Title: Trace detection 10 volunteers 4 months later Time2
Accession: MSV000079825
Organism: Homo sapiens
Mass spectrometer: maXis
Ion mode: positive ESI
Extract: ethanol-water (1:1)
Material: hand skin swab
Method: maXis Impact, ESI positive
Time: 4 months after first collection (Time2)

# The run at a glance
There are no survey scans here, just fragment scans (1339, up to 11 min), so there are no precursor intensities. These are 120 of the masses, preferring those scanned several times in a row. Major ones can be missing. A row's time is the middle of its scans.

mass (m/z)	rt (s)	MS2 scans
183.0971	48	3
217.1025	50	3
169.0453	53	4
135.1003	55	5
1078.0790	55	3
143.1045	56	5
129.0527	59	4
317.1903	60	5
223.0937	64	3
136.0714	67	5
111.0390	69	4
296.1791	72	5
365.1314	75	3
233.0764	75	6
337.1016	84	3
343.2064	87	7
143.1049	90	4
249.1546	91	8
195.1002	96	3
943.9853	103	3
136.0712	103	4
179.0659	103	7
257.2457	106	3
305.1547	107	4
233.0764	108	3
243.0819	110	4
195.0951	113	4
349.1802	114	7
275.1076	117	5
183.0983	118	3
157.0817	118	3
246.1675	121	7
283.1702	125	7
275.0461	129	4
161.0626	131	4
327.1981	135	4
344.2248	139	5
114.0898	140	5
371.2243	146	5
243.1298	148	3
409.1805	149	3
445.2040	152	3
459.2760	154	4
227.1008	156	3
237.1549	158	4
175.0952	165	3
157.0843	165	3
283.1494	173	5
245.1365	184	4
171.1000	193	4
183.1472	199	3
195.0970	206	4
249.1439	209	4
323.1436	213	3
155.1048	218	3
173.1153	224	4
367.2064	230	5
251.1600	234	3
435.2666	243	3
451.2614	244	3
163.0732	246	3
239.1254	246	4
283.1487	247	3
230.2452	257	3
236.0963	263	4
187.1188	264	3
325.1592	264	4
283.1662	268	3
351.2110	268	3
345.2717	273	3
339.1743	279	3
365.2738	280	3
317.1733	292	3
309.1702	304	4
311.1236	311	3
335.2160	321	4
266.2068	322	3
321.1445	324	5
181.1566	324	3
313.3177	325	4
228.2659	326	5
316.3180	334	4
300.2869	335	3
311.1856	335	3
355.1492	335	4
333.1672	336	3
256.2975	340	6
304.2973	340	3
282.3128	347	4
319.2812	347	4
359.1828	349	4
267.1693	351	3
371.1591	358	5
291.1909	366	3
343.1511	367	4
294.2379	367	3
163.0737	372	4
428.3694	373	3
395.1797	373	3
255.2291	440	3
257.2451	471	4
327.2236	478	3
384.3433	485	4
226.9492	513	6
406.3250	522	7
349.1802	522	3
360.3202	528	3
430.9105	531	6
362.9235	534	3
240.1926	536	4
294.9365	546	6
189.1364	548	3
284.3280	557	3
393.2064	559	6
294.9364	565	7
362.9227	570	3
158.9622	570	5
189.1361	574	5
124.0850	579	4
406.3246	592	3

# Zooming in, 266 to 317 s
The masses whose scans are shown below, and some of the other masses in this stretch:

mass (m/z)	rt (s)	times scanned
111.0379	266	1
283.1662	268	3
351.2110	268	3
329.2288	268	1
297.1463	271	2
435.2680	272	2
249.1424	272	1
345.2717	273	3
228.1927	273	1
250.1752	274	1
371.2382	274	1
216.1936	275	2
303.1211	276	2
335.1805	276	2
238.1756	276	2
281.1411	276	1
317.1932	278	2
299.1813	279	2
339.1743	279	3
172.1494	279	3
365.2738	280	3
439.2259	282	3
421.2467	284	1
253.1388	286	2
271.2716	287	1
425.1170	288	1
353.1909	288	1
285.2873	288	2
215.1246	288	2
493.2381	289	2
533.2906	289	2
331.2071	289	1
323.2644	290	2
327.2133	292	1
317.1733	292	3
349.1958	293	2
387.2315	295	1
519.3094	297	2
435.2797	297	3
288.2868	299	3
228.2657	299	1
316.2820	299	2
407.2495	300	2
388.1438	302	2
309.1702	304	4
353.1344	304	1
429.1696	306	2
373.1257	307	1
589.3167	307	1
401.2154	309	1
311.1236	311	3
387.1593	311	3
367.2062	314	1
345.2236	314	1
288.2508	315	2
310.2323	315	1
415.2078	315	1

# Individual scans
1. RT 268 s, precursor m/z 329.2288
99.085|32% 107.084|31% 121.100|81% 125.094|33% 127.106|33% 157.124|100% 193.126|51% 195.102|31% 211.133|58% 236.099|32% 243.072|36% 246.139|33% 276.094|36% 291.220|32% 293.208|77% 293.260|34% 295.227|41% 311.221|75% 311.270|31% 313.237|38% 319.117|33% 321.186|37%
Tentative composition C18H33O5+. This scan alone may not settle the call. Some main peaks are unassigned, so the spectrum may be mixed.

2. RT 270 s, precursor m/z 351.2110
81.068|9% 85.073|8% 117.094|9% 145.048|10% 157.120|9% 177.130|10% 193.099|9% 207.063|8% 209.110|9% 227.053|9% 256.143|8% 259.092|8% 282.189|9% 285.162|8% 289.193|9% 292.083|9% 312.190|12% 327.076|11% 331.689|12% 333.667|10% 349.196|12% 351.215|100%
Tentative composition C18H32NaO5+. This ion alone may not settle the call.

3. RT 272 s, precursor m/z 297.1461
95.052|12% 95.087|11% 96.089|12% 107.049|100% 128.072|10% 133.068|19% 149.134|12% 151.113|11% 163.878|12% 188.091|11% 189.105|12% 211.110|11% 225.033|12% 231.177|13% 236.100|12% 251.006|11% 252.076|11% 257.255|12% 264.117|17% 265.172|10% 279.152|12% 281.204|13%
Tentative composition C19H21O3+. This scan alone may not settle the call.

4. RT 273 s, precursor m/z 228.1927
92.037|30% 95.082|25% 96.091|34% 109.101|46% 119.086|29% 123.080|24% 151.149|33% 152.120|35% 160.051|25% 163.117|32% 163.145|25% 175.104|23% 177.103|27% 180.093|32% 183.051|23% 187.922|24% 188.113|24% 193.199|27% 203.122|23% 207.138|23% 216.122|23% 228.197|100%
Tentative composition C13H26NO2+. This scan alone may not settle the call. Some main peaks are unassigned, so the spectrum may be mixed.

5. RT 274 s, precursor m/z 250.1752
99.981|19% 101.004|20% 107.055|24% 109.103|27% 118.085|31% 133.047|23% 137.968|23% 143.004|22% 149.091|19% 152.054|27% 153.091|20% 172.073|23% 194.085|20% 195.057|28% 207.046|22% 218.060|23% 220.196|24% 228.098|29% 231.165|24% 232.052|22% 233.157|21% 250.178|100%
Tentative composition C13H25NNaO2+. This ion alone may not settle the call. Some main peaks are unassigned, so the spectrum may be mixed.

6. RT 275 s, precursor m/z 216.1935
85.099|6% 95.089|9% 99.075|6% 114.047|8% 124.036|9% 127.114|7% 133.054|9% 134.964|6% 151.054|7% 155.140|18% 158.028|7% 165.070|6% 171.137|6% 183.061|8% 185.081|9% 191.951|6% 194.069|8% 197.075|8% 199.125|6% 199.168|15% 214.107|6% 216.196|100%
Tentative composition C12H26NO2+. This scan alone may not settle the call.

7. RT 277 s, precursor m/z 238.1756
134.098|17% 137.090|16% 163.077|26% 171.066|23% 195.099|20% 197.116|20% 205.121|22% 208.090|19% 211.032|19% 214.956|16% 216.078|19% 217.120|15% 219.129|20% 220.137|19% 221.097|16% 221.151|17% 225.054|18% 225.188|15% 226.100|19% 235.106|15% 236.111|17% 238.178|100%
Tentative composition C12H25NNaO2+. This ion alone may not settle the call. Some main peaks are unassigned, so the spectrum may be mixed.

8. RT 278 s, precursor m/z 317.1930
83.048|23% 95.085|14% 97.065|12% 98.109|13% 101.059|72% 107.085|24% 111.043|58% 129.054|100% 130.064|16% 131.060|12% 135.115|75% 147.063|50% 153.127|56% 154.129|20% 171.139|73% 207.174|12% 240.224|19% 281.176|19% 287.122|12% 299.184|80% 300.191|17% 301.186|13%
C16H29O6+; most likely C16H28O6 as [M+H]+. No structure assigned. Confidence 0.92.
Peak assignments:
- 83.048 C5H7O+
- 95.085 C7H11+
- 97.065 C6H9O+
- 101.059 C5H9O2+
- 107.085 C8H11+
- 111.043 C6H7O2+
- 129.054 C6H9O3+
- 135.115 C10H15+
- 153.127 C10H17O+
- 171.139 C10H19O2+
- 207.174 C14H23O+
- 281.176 C16H25O4+ (2 H2O lost)
- 299.184 C16H27O5+ (H2O lost)
Ranked candidates for C16H28O6 [M+H]+:
- O=C(O)CCCCCCCCCOC(=O)CCCCC(=O)O (in silico): 0.13
- CCCCCCCC(CC(=O)O)OC(=O)CCCCC(=O)O (in silico): 0.04
- 2-hydroxy-2-(5-hydroxynonan-5-yl)-1,3-dioxonane-4,9-dione, CCCCC(O)(CCCC)C1(O)OC(=O)CCCCC(=O)O1: 0.04
- none of these: 0.79

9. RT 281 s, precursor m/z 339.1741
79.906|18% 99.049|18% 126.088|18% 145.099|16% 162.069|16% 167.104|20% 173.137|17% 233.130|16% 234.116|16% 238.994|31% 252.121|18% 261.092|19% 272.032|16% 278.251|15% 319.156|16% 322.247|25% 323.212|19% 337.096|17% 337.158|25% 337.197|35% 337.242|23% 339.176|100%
Elutes with scan 8, and the two masses fit one molecule, C16H28O6, as [M+H]+ there and [M+Na]+ here. So this ion is probably C16H28NaO6+.

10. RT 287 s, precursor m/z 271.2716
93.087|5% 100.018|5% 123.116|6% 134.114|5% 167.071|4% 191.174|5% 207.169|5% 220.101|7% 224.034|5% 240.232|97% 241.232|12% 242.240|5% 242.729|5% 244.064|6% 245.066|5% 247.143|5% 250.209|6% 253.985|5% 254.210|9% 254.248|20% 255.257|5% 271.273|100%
Tentative composition C16H35N2O+. This scan alone may not settle the call. Confidence 0.66.
Peak assignments:
- 123.116 C9H15+
- 240.232 C15H30NO+ (CH5N lost)
- 254.248 C16H32NO+ (NH3 lost)
- 271.273 C16H35N2O+ precursor

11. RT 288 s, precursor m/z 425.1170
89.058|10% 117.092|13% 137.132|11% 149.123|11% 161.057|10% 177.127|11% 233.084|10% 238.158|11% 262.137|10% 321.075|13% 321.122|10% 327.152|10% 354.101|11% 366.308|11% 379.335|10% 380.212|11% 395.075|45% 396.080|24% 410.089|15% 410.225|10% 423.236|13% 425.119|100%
Tentative composition C21H22NaO8+. This scan alone may not settle the call.

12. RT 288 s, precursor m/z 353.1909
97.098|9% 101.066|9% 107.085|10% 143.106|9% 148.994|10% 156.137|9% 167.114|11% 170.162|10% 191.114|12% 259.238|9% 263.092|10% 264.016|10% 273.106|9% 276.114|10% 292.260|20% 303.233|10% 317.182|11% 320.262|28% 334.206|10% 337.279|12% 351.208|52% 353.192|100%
Tentative composition C17H30NaO6+. This ion alone may not settle the call. Some main peaks are unassigned, so the spectrum may be mixed.

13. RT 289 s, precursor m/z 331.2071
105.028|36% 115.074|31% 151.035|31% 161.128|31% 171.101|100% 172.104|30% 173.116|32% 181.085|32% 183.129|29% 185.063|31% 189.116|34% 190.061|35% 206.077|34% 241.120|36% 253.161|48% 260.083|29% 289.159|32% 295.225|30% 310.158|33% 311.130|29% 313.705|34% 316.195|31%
Tentative composition C17H31O6+. This scan alone may not settle the call. Some main peaks are unassigned, so the spectrum may be mixed.

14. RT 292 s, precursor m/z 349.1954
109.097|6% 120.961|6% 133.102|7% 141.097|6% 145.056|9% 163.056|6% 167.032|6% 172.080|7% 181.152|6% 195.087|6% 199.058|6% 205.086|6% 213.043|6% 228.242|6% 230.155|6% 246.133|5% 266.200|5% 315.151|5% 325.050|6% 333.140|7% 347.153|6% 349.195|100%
Tentative composition C18H30NaO5+. This ion alone may not settle the call.

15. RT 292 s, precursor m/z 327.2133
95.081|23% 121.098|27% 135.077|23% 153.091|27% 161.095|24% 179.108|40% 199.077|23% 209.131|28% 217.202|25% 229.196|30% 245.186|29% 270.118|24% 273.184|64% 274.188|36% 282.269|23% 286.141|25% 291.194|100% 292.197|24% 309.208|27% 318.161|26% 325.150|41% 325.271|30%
Tentative composition C18H31O5+. This scan alone may not settle the call. Some main peaks are unassigned, so the spectrum may be mixed.

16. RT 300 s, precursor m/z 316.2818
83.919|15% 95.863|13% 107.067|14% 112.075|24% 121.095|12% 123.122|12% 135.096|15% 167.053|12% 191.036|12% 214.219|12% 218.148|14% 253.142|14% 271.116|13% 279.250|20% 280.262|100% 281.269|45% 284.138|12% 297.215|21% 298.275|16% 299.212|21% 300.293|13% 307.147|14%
Tentative composition C18H38NO3+. This scan alone may not settle the call. Some main peaks are unassigned, so the spectrum may be mixed.

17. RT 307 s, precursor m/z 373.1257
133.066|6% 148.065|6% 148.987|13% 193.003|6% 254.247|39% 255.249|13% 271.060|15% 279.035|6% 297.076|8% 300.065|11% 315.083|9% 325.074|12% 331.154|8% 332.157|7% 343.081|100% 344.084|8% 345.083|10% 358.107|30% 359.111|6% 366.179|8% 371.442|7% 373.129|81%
C20H21O7+; most likely C20H20O7 as [M+H]+. No structure assigned. Confidence 0.78.
Peak assignments:
- 133.066 C9H9O+
- 271.060 C15H11O5+
- 297.076 C17H13O5+ (C3H8O2 lost)
- 315.083 C17H15O6+ (C3H6O lost)
- 325.074 C18H13O6+
- 343.081 C18H15O7+ (C2H6 lost)
- 373.129 C20H21O7+ precursor
Ranked candidates for C20H20O7 [M+H]+:
- Auranetin, COc1ccc(-c2oc3c(OC)c(OC)c(OC)cc3c(=O)c2OC)cc1: 0.19
- Tangeritin, COc1ccc(-c2cc(=O)c3c(OC)c(OC)c(OC)c(OC)c3o2)cc1: 0.13
- none of these: 0.68

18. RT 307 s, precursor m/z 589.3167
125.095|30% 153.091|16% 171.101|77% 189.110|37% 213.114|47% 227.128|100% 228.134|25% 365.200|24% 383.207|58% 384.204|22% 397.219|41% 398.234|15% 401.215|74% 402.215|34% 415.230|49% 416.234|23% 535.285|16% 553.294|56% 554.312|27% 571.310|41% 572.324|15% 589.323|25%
Tentative composition C29H49O12+.
Peak assignments:
- 125.095 C8H13O+
- 153.091 C9H13O2+
- 171.101 C9H15O3+
- 213.114 C11H17O4+
- 227.128 C12H19O4+
- 383.207 C20H31O7+
- 397.219 C21H33O7+
- 401.215 C20H33O8+
- 415.230 C21H35O8+
- 535.285 C29H43O9+ (3 H2O lost)
- 553.294 C29H45O10+ (2 H2O lost)
- 571.310 C29H47O11+ (H2O lost)
- 589.323 C29H49O12+ precursor

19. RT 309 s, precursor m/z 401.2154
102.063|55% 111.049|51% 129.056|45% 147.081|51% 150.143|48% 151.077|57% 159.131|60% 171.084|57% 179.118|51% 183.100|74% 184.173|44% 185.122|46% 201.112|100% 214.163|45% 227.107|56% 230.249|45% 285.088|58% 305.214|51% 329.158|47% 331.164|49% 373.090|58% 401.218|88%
Tentative composition C20H33O8+. This scan alone may not settle the call. Some main peaks are unassigned, so the spectrum may be mixed.

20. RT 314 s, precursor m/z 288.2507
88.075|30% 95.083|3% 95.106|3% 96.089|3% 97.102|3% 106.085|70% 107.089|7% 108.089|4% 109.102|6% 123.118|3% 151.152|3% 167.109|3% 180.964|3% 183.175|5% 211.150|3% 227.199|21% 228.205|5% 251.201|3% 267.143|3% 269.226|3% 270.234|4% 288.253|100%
Likely Lauryl diethanolamide, CCCCCCCCCCCC(=O)N(CCO)CCO or a close isomer (C16H33NO3, [M+H]+). This scan alone may not settle the call. Confidence 0.74.
Peak assignments:
- 88.075 C4H10NO+
- 97.102 C7H13+
- 106.085 C4H12NO2+
- 109.102 C8H13+
- 183.175 C12H23O+
- 227.199 C14H27O2+ (C2H7NO lost)
- 288.253 C16H34NO3+ precursor
Ranked candidates for C16H33NO3 [M+H]+:
- Lauryl diethanolamide, CCCCCCCCCCCC(=O)N(CCO)CCO: 0.49
- none of these: 0.51

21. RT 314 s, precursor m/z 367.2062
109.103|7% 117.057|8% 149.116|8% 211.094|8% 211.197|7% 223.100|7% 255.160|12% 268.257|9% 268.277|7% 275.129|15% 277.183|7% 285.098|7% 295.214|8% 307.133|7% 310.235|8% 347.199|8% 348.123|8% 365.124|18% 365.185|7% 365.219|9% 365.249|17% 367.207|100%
Tentative composition C18H32NaO6+. This ion alone may not settle the call.

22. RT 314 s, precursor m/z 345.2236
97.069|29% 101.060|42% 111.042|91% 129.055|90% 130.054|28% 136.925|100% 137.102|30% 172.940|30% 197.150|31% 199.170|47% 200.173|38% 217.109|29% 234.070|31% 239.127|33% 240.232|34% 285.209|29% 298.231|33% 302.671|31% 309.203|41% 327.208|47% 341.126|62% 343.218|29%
Tentative composition C18H33O6+. This scan alone may not settle the call. Some main peaks are unassigned, so the spectrum may be mixed.

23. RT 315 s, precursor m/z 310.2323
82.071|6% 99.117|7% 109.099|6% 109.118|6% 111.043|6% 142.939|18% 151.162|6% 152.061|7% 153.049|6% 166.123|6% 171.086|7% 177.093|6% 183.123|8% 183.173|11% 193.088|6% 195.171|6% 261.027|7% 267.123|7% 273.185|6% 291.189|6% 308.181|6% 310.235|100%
Appears at about the same time as scan 20, and together they fit one molecule, C16H33NO3, as [M+H]+ there and [M+Na]+ here. The ion is then C16H33NNaO3+.

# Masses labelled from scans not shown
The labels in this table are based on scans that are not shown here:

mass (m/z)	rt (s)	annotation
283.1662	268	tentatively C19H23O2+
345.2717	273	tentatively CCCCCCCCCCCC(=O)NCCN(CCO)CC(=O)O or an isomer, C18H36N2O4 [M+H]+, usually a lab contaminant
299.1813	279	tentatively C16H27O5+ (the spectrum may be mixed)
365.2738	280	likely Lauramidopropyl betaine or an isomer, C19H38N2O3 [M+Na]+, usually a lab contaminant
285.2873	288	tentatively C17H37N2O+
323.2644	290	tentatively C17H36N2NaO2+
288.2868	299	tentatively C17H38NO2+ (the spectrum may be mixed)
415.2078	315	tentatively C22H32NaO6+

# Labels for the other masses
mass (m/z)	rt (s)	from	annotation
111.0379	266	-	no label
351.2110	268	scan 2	tentatively C18H32NaO5+
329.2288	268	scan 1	tentatively C18H33O5+ (the spectrum may be mixed)
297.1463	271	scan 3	tentatively C19H21O3+
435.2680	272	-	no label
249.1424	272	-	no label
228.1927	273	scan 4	tentatively C13H26NO2+ (the spectrum may be mixed)
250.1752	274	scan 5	tentatively C13H25NNaO2+ (the spectrum may be mixed)
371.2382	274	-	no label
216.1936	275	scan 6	tentatively C12H26NO2+
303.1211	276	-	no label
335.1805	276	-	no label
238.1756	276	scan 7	tentatively C12H25NNaO2+ (the spectrum may be mixed)
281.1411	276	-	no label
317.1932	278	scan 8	probably C16H28O6 [M+H]+
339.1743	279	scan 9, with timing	probably [M+Na]+ of the molecule that gives 317.1932 (C16H28O6)
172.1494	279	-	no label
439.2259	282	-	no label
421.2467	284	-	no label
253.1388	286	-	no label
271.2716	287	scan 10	tentatively C16H35N2O+
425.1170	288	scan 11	tentatively C21H22NaO8+
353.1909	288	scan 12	tentatively C17H30NaO6+ (the spectrum may be mixed)
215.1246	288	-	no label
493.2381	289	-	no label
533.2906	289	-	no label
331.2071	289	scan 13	tentatively C17H31O6+ (the spectrum may be mixed)
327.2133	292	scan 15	tentatively C18H31O5+ (the spectrum may be mixed)
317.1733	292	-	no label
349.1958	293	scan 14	tentatively C18H30NaO5+
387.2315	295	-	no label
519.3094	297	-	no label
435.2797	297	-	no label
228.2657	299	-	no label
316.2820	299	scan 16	tentatively C18H38NO3+ (the spectrum may be mixed)
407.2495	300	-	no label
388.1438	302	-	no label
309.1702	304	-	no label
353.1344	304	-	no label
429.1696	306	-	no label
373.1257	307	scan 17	probably C20H20O7 [M+H]+
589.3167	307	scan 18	tentatively C29H49O12+
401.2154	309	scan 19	tentatively C20H33O8+ (the spectrum may be mixed)
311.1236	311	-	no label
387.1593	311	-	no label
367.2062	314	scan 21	tentatively C18H32NaO6+
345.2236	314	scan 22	tentatively C18H33O6+ (the spectrum may be mixed)
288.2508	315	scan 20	likely Lauryl diethanolamide or an isomer, C16H33NO3 [M+H]+, usually a lab contaminant
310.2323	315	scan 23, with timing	probably [M+Na]+ of the molecule that gives 288.2508 (likely Lauryl diethanolamide or an isomer), usually a lab contaminant

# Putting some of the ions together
- At 278 s, 2 masses probably come from one molecule, C16H28O6: 317.1932 [M+H]+ and 339.1743 [M+Na]+.
- At 315 s, 2 masses probably come from one molecule, likely Lauryl diethanolamide or an isomer (C16H33NO3), usually a lab contaminant: 288.2508 [M+H]+ and 310.2323 [M+Na]+.